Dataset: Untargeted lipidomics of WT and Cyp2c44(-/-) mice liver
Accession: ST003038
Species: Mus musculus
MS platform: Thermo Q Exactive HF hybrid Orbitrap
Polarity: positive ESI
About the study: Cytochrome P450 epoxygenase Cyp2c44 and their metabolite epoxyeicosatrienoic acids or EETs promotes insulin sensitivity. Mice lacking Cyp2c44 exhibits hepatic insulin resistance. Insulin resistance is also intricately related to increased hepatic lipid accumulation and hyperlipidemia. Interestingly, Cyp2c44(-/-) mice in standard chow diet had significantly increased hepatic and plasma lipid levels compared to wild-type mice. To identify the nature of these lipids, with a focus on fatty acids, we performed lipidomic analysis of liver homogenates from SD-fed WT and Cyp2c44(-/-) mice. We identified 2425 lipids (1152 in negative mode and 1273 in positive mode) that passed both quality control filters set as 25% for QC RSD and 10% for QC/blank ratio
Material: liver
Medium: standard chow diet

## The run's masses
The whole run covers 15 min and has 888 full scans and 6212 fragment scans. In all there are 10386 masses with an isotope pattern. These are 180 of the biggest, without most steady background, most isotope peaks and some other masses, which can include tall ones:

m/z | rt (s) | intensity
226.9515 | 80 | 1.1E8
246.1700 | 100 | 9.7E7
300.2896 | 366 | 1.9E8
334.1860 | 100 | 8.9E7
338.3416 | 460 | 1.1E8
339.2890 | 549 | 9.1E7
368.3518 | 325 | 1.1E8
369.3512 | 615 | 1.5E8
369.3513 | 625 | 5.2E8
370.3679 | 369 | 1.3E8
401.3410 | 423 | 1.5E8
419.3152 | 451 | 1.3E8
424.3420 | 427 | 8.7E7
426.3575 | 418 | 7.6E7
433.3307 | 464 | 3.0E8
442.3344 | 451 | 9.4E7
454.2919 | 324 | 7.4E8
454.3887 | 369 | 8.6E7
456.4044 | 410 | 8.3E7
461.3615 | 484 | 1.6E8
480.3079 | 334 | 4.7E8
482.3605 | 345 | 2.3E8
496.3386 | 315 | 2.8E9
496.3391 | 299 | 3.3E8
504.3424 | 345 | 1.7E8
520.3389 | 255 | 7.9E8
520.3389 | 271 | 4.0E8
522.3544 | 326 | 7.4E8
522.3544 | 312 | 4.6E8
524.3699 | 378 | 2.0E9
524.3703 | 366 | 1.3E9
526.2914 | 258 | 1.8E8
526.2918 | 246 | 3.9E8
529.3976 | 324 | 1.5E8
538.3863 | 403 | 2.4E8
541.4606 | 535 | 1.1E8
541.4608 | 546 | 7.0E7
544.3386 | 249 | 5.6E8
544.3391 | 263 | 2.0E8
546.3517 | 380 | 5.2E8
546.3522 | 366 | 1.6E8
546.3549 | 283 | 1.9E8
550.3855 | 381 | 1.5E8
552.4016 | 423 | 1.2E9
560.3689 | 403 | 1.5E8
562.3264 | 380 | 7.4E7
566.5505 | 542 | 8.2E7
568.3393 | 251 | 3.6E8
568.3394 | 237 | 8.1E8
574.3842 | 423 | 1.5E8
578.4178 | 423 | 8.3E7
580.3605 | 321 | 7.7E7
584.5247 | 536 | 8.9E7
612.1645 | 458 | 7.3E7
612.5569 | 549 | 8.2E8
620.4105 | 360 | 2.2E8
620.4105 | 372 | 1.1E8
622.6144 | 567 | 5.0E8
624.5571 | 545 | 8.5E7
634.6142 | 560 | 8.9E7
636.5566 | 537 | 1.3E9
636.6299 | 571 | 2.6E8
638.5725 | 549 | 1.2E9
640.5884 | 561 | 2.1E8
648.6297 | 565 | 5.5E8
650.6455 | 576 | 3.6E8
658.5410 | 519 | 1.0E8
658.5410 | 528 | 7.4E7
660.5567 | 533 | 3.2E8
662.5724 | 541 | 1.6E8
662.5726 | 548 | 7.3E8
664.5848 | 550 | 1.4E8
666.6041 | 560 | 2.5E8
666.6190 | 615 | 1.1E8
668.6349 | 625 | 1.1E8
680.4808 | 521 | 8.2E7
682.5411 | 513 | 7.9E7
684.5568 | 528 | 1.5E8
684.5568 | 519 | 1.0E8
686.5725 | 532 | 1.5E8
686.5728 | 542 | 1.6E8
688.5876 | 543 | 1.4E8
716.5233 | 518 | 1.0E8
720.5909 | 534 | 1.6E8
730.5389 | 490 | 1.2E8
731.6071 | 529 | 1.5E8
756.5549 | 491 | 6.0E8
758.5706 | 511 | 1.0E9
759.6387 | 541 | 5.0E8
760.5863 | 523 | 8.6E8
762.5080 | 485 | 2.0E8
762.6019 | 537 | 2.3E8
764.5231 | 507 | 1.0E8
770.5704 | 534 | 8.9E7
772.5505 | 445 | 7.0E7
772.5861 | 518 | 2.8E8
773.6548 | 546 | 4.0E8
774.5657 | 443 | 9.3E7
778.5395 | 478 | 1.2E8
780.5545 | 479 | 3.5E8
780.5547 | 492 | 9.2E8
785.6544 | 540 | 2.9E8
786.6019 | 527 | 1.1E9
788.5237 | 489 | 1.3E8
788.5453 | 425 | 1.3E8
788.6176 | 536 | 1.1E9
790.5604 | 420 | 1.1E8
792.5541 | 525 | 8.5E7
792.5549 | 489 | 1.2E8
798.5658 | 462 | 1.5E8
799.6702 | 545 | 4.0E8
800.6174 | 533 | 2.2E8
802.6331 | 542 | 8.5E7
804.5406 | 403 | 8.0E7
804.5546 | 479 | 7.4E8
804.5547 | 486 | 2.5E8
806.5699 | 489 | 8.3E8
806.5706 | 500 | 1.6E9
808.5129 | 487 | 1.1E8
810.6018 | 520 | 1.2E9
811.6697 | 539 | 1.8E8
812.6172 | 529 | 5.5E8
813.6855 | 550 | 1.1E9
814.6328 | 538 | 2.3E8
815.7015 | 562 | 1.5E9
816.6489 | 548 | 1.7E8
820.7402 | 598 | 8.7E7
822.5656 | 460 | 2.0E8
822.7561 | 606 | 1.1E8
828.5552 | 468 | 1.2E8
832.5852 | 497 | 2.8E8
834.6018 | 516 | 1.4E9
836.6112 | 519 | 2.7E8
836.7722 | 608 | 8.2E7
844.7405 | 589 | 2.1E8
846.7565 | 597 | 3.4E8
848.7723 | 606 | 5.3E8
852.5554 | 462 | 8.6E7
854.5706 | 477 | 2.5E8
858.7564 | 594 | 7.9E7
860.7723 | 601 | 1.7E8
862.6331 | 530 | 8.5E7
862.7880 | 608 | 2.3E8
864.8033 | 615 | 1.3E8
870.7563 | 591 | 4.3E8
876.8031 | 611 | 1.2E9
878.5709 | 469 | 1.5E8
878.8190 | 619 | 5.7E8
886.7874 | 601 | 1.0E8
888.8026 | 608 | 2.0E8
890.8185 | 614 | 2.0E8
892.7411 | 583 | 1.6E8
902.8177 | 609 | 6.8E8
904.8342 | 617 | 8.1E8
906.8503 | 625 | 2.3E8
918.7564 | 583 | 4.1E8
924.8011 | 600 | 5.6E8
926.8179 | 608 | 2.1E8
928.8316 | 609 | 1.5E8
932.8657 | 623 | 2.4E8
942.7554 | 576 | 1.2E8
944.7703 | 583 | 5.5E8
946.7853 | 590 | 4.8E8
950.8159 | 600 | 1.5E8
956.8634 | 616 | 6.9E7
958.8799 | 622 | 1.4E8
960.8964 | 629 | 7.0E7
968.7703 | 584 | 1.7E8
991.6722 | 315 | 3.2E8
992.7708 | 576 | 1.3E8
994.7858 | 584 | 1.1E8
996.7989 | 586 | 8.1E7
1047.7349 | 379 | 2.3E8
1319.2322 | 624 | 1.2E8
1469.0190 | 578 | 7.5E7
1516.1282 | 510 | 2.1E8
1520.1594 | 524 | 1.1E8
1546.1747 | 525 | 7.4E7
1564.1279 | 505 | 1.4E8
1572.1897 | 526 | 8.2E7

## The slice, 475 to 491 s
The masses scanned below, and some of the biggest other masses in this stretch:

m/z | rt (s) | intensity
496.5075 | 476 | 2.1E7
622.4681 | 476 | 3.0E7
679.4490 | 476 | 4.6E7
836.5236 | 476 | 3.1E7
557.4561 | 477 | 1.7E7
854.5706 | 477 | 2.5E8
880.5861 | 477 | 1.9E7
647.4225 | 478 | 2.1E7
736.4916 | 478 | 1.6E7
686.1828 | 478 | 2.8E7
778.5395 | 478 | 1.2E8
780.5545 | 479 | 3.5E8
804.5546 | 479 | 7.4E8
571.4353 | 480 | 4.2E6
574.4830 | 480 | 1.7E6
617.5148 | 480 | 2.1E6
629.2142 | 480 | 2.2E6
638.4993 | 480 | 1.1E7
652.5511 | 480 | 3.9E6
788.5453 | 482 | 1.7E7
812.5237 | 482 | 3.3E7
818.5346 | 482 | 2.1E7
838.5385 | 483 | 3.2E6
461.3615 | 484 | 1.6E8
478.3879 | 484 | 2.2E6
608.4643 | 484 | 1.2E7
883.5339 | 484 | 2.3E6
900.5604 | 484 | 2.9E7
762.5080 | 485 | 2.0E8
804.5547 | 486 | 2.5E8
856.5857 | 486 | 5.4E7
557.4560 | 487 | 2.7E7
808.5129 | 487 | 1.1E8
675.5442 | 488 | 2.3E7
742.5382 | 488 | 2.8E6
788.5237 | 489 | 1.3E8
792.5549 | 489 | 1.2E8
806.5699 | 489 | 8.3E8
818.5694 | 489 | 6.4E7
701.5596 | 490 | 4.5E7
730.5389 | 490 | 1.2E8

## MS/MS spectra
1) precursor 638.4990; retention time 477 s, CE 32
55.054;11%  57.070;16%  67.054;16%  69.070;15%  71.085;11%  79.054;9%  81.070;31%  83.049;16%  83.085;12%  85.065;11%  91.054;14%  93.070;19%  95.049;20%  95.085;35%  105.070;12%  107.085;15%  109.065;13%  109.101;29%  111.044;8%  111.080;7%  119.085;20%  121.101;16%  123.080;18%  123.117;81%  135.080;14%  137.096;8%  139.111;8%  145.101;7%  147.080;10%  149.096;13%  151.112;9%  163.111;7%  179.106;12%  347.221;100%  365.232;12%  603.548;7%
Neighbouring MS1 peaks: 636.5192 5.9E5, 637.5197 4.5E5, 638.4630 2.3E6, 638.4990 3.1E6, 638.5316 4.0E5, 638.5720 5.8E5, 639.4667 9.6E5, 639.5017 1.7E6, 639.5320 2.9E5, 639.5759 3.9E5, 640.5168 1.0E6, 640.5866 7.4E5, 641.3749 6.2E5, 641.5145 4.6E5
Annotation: C37H68NO7+; most likely C37H64O7 as [M+NH4]+. No structure assigned. (p = 0.95).
Peak formulas, by exact mass:
55.054: C4H7+
57.070: C4H9+
67.054: C5H7+
69.070: C5H9+
71.085: C5H11+
79.054: C6H7+
81.070: C6H9+
83.049: C5H7O+
83.085: C6H11+
85.065: C5H9O+
91.054: C7H7+
93.070: C7H9+
95.049: C6H7O+
95.085: C7H11+
105.070: C8H9+
107.085: C8H11+
109.065: C7H9O+
109.101: C8H13+
111.044: C6H7O2+
111.080: C7H11O+
119.085: C9H11+
135.080: C9H11O+
137.096: C9H13O+
139.111: C9H15O+
145.101: C11H13+
147.080: C10H11O+
149.096: C10H13O+
151.112: C10H15O+
163.111: C11H15O+
179.106: C11H15O2+
347.221: C21H31O4+
365.232: C21H33O5+

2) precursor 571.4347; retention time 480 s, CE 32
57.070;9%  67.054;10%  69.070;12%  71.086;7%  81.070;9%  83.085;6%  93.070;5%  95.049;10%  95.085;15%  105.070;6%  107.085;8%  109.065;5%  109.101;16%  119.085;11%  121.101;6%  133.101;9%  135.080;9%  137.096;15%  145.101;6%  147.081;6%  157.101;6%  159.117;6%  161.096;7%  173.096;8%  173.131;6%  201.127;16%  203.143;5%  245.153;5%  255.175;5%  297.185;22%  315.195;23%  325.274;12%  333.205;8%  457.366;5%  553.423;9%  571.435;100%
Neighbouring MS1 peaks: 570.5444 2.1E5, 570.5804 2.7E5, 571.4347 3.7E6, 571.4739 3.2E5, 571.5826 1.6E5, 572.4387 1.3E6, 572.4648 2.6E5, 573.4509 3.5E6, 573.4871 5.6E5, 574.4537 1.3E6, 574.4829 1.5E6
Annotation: Tentative composition C36H59O5+. (p = 0.70).
Peak formulas, by exact mass:
57.070: C4H9+
67.054: C5H7+
69.070: C5H9+
71.086: C5H11+
81.070: C6H9+
83.085: C6H11+
93.070: C7H9+
95.049: C6H7O+
95.085: C7H11+
105.070: C8H9+
107.085: C8H11+
109.065: C7H9O+
109.101: C8H13+
119.085: C9H11+
133.101: C10H13+
135.080: C9H11O+
137.096: C9H13O+
145.101: C11H13+
147.081: C10H11O+
157.101: C12H13+
159.117: C12H15+
161.096: C11H13O+
173.096: C12H13O+
173.131: C13H17+
201.127: C14H17O+
203.143: C14H19O+
245.153: C16H21O2+
255.175: C18H23O+
297.185: C20H25O2+
315.195: C20H27O3+
325.274: C20H37O3+
333.205: C20H29O4+
457.366: C30H49O3+
553.423: C36H57O4+
571.435: C36H59O5+ (precursor)

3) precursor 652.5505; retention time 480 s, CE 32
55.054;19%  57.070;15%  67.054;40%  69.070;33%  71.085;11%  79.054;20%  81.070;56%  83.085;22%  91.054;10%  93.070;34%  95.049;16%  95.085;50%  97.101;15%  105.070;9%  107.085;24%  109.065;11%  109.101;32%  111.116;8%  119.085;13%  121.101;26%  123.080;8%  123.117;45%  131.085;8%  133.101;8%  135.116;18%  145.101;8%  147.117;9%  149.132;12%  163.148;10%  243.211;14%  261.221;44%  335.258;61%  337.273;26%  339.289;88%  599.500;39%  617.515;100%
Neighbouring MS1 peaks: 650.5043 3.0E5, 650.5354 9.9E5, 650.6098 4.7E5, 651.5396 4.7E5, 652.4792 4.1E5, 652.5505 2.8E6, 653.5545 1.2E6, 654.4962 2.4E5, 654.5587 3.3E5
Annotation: Tentative composition C39H74NO6+.
Peak formulas, by exact mass:
55.054: C4H7+
57.070: C4H9+
67.054: C5H7+
69.070: C5H9+
71.085: C5H11+
79.054: C6H7+
81.070: C6H9+
83.085: C6H11+
91.054: C7H7+
93.070: C7H9+
95.049: C6H7O+
95.085: C7H11+
97.101: C7H13+
105.070: C8H9+
107.085: C8H11+
109.065: C7H9O+
109.101: C8H13+
111.116: C8H15+
119.085: C9H11+
131.085: C10H11+
133.101: C10H13+
135.116: C10H15+
145.101: C11H13+
147.117: C11H15+
149.132: C11H17+
163.148: C12H19+
243.211: C18H27+
261.221: C18H29O+
335.258: C21H35O3+
337.273: C21H37O3+
339.289: C21H39O3+
599.500: C39H67O4+
617.515: C39H69O5+

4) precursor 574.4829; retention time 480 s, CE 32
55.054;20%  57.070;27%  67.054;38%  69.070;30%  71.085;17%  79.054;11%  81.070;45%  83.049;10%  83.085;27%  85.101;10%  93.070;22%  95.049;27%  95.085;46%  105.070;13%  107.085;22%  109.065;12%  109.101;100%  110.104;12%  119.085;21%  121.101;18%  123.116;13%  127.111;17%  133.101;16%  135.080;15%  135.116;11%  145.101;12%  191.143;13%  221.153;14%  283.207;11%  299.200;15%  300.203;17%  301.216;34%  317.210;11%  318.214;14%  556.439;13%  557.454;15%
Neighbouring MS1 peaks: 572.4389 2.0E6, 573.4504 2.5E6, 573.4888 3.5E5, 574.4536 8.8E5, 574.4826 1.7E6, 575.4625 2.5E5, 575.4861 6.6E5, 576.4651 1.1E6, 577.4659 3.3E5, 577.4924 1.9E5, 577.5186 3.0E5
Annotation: C36H64NO4+; most likely C36H60O4 as [M+NH4]+. No structure assigned. (p = 0.98).
Peak formulas, by exact mass:
55.054: C4H7+
57.070: C4H9+
67.054: C5H7+
69.070: C5H9+
71.085: C5H11+
79.054: C6H7+
81.070: C6H9+
83.049: C5H7O+
83.085: C6H11+
85.101: C6H13+
93.070: C7H9+
95.049: C6H7O+
95.085: C7H11+
105.070: C8H9+
107.085: C8H11+
109.065: C7H9O+
109.101: C8H13+
119.085: C9H11+
127.111: C8H15O+
133.101: C10H13+
135.080: C9H11O+
135.116: C10H15+
145.101: C11H13+
191.143: C13H19O+
221.153: C14H21O2+
283.207: C20H27O+
299.200: C20H27O2+
301.216: C20H29O2+
317.210: C20H29O3+
557.454: C36H61O4+

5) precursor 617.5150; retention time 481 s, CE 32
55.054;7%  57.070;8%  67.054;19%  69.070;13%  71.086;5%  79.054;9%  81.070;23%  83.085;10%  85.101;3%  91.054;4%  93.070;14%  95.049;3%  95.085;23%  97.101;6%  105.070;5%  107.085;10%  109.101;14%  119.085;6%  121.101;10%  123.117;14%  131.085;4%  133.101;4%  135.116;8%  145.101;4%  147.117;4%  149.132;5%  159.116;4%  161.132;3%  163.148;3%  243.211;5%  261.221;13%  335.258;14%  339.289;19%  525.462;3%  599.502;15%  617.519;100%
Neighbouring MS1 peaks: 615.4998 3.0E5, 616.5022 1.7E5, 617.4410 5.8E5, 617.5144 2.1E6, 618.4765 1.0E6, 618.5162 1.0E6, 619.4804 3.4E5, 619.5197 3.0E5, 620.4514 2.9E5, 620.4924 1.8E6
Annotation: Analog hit: DG 36:2 | [M+H]+ | delta -4.0313 | -H4. Likely C39H68O5, observed as [M+H]+. Reads as four fewer hydrogens (two more double bonds or rings). The formula is firmer than the structure.
Peak formulas, by exact mass:
55.054: C4H7+
57.070: C4H9+
67.054: C5H7+
69.070: C5H9+
71.086: C5H11+
79.054: C6H7+
81.070: C6H9+
83.085: C6H11+
85.101: C6H13+
91.054: C7H7+
93.070: C7H9+
95.049: C6H7O+
95.085: C7H11+
97.101: C7H13+
105.070: C8H9+
107.085: C8H11+
109.101: C8H13+
119.085: C9H11+
131.085: C10H11+
133.101: C10H13+
135.116: C10H15+
145.101: C11H13+
147.117: C11H15+
149.132: C11H17+
159.116: C12H15+
161.132: C12H17+
163.148: C12H19+
617.519: C39H69O5+ (precursor)

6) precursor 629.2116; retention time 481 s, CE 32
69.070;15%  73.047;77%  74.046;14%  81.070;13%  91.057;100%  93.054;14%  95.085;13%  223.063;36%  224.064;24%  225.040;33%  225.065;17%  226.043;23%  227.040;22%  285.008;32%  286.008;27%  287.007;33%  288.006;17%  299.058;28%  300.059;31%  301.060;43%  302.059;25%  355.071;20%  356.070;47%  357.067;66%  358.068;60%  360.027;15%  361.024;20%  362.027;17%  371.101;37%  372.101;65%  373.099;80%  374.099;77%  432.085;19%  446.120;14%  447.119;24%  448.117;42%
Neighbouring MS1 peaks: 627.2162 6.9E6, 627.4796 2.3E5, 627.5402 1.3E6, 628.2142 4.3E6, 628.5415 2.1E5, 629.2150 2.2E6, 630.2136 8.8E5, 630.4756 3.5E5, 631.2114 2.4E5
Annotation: Low-mass fragments fit 95.085 C7H11+, 93.054 C3H9O3+, 81.070 C6H9+, 69.070 C5H9+. Formula: undetermined. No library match.

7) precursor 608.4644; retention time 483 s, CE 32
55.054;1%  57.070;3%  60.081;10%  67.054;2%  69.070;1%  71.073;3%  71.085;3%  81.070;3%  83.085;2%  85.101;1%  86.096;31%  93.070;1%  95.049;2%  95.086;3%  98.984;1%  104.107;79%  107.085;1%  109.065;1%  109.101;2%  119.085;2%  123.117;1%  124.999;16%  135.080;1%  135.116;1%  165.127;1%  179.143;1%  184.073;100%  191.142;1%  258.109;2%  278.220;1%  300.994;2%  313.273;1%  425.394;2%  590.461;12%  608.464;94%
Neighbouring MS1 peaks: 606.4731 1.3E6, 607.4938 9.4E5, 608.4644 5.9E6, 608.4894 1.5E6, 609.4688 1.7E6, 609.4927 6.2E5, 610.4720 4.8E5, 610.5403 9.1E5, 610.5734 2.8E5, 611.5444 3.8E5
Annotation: [M+H]+ of LPC 24:0, C32H66NO7P (rule-based lipid annotation).
Peak formulas, by exact mass:
60.081: C3H10N+
86.096: C5H12N+
104.107: C5H14NO+
124.999: C2H6O4P+
184.073: C5H15NO4P+
608.464: C32H67NO7P+ (precursor)

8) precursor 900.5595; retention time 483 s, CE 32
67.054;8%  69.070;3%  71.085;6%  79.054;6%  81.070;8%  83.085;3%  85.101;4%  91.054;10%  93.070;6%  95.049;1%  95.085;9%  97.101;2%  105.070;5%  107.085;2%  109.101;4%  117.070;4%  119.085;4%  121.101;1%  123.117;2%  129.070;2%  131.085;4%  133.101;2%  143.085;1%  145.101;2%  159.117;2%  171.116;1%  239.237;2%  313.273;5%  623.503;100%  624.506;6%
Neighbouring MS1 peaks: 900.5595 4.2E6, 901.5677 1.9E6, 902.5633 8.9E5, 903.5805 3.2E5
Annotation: Fragments are those of a phosphatidylinositol. Mass fits PI 38:6, C47H79O13P, as [M+NH4]+.
Peak formulas, by exact mass:
67.054: C5H7+
71.085: C5H11+
79.054: C6H7+
81.070: C6H9+
91.054: C7H7+
93.070: C7H9+
95.085: C7H11+
105.070: C8H9+
109.101: C8H13+
131.085: C10H11+
313.273: C19H37O3+

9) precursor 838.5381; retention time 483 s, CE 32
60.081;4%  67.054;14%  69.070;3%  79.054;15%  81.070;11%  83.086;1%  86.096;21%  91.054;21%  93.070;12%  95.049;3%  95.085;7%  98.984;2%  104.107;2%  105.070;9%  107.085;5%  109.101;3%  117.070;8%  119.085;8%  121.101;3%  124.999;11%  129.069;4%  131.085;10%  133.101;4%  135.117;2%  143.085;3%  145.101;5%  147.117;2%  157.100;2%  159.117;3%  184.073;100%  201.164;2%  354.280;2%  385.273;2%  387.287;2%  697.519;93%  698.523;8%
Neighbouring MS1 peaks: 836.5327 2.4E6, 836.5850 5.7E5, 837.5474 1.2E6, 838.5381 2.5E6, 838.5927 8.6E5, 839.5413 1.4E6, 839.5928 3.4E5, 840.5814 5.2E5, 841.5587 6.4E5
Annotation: The ion is C49H77NO8P+. (p = 0.92).
Peak formulas, by exact mass:
67.054: C5H7+
79.054: C6H7+
81.070: C6H9+
86.096: C5H12N+
91.054: C7H7+
93.070: C7H9+
95.085: C7H11+
105.070: C8H9+
107.085: C8H11+
117.070: C9H9+
119.085: C9H11+
124.999: C2H6O4P+
131.085: C10H11+
133.101: C10H13+
145.101: C11H13+
184.073: C5H15NO4P+
697.519: C47H69O4+

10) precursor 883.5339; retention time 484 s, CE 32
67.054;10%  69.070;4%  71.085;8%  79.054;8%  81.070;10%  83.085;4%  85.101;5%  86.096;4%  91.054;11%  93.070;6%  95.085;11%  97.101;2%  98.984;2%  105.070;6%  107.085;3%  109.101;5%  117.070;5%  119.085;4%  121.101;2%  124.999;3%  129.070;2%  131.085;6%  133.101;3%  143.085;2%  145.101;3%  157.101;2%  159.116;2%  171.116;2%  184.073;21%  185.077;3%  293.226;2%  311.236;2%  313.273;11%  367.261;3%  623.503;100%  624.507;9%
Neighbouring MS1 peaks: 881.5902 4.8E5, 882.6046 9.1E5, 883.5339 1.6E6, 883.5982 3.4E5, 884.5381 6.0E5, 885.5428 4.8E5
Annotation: Appears at about the same time as scan 8, and together they fit one molecule, C47H79O13P, as [M+NH4]+ there and [M+H]+ here. The ion is then C47H80O13P+.
Peak formulas, by exact mass:
67.054: C5H7+
71.085: C5H11+
79.054: C6H7+
81.070: C6H9+
83.085: C6H11+
85.101: C6H13+
91.054: C7H7+
93.070: C7H9+
95.085: C7H11+
105.070: C8H9+
109.101: C8H13+
117.070: C9H9+
119.085: C9H11+
131.085: C10H11+
313.273: C19H37O3+

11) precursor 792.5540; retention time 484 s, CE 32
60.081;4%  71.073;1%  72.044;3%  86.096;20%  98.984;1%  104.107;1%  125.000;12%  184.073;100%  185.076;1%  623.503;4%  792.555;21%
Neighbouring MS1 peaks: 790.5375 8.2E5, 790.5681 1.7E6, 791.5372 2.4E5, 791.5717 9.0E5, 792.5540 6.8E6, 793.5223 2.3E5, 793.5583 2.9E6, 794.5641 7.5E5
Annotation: The ion is C45H79NO8P+. (p = 0.99).
Peak formulas, by exact mass:
60.081: C3H10N+
86.096: C5H12N+
125.000: C2H6O4P+
184.073: C5H15NO4P+
792.555: C45H79NO8P+ (precursor)

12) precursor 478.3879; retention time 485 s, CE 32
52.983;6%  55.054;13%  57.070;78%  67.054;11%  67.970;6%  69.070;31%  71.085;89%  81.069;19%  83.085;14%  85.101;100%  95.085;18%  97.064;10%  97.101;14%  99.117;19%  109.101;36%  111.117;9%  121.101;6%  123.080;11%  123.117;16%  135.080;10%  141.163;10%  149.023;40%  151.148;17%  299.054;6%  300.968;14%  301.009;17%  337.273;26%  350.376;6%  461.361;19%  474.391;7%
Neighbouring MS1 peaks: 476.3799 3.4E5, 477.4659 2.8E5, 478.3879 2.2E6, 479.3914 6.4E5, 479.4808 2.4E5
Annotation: Tentative composition C29H52NO4+. (p = 0.85).
Peak formulas, by exact mass:
55.054: C4H7+
57.070: C4H9+
67.054: C5H7+
69.070: C5H9+
71.085: C5H11+
81.069: C6H9+
83.085: C6H11+
85.101: C6H13+
95.085: C7H11+
97.064: C6H9O+
97.101: C7H13+
99.117: C7H15+
109.101: C8H13+
111.117: C8H15+
135.080: C9H11O+
141.163: C10H21+
149.023: C8H5O3+
151.148: C11H19+
337.273: C21H37O3+
350.376: C24H48N+
461.361: C29H49O4+

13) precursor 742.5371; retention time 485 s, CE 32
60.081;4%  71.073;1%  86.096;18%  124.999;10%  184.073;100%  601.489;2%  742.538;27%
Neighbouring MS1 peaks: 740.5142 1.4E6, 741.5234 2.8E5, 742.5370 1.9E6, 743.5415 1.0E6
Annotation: The ion is C41H77NO8P+. (p = 1.00).
Peak formulas, by exact mass:
86.096: C5H12N+
124.999: C2H6O4P+
184.073: C5H15NO4P+
742.538: C41H77NO8P+ (precursor)

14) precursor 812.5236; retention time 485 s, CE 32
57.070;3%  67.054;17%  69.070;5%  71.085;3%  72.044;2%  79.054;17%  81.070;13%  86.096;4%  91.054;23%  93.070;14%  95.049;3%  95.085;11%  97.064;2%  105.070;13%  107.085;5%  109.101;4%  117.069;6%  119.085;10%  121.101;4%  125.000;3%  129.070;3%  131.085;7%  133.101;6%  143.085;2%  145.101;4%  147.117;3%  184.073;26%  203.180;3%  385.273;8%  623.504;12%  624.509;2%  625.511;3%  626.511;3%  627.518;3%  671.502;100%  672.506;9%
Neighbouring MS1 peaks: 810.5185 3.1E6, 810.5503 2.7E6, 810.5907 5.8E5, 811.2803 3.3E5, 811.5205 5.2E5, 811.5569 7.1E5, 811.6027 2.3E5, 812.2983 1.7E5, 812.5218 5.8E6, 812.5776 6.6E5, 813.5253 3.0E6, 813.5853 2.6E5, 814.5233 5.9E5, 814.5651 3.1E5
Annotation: The ion is C47H75NO8P+. (p = 1.00).
Peak formulas, by exact mass:
67.054: C5H7+
69.070: C5H9+
79.054: C6H7+
81.070: C6H9+
86.096: C5H12N+
91.054: C7H7+
93.070: C7H9+
95.085: C7H11+
105.070: C8H9+
107.085: C8H11+
109.101: C8H13+
117.069: C9H9+
119.085: C9H11+
131.085: C10H11+
133.101: C10H13+
184.073: C5H15NO4P+
385.273: C25H37O3+
671.502: C45H67O4+

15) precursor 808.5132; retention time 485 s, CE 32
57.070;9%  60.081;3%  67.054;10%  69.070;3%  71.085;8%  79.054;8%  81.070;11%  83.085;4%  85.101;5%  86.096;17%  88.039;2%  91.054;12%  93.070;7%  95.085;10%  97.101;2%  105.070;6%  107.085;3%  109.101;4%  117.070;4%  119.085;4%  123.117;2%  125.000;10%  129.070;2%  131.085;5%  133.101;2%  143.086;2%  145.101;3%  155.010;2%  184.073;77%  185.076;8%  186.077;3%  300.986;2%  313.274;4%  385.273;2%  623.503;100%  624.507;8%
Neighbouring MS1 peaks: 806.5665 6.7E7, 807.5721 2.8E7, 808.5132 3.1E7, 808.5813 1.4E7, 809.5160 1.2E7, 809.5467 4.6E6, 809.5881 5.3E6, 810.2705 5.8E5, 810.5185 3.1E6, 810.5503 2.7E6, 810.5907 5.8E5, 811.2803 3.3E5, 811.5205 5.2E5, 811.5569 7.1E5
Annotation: PS 38:6, C44H74NO10P, [M+H]+; phosphatidylserine by its class-specific fragments. Only the total of carbons and double bonds is known.
Peak formulas, by exact mass:
57.070: C4H9+
67.054: C5H7+
71.085: C5H11+
79.054: C6H7+
81.070: C6H9+
85.101: C6H13+
91.054: C7H7+
93.070: C7H9+
95.085: C7H11+
105.070: C8H9+
109.101: C8H13+
117.070: C9H9+
119.085: C9H11+
131.085: C10H11+
313.274: C19H37O3+

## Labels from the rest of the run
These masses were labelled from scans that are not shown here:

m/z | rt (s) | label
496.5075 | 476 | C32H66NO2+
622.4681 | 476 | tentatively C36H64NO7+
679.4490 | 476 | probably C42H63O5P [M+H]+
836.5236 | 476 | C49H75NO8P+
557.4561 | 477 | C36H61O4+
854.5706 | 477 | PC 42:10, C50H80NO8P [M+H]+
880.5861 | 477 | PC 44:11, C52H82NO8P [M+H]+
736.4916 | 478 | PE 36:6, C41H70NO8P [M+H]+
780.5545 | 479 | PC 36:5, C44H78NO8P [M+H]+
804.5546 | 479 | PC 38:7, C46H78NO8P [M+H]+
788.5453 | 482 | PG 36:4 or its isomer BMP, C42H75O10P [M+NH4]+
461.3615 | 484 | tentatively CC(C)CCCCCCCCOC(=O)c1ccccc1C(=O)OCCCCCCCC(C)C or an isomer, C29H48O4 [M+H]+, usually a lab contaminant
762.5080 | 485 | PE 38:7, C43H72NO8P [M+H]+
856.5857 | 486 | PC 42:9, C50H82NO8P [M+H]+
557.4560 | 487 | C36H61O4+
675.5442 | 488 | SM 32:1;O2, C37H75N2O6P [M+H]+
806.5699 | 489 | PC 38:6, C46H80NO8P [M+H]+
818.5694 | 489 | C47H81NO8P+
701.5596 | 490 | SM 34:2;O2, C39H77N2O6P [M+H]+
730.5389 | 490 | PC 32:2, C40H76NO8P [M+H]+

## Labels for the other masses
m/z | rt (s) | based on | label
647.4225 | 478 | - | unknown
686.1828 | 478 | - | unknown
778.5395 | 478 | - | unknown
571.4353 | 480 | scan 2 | tentatively C36H59O5+
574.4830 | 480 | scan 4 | probably C36H60O4 [M+NH4]+
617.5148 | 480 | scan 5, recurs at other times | probably C39H68O5 [M+H]+ (perhaps background, or a peak's tail)
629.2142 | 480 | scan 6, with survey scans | probably an isotope peak of 626.2158
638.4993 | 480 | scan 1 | probably C37H64O7 [M+NH4]+
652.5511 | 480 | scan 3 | tentatively C39H74NO6+
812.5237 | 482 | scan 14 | C47H75NO8P+
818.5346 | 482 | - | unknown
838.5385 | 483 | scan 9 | C49H77NO8P+
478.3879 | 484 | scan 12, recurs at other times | tentatively C29H52NO4+ (perhaps background, or a peak's tail)
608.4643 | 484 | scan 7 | LPC 24:0, C32H66NO7P [M+H]+
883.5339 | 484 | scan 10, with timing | probably [M+H]+ of the molecule that gives 900.5604 (PI 38:6)
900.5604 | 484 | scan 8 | PI 38:6, C47H79O13P [M+NH4]+
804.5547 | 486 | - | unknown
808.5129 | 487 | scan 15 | PS 38:6, C44H74NO10P [M+H]+
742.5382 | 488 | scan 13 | C41H77NO8P+
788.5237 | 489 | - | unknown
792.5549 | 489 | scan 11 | C45H79NO8P+

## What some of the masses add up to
- At 484 s, 2 masses probably come from one molecule, PI 38:6 (C47H79O13P): 900.5604 [M+NH4]+ and 883.5339 [M+H]+.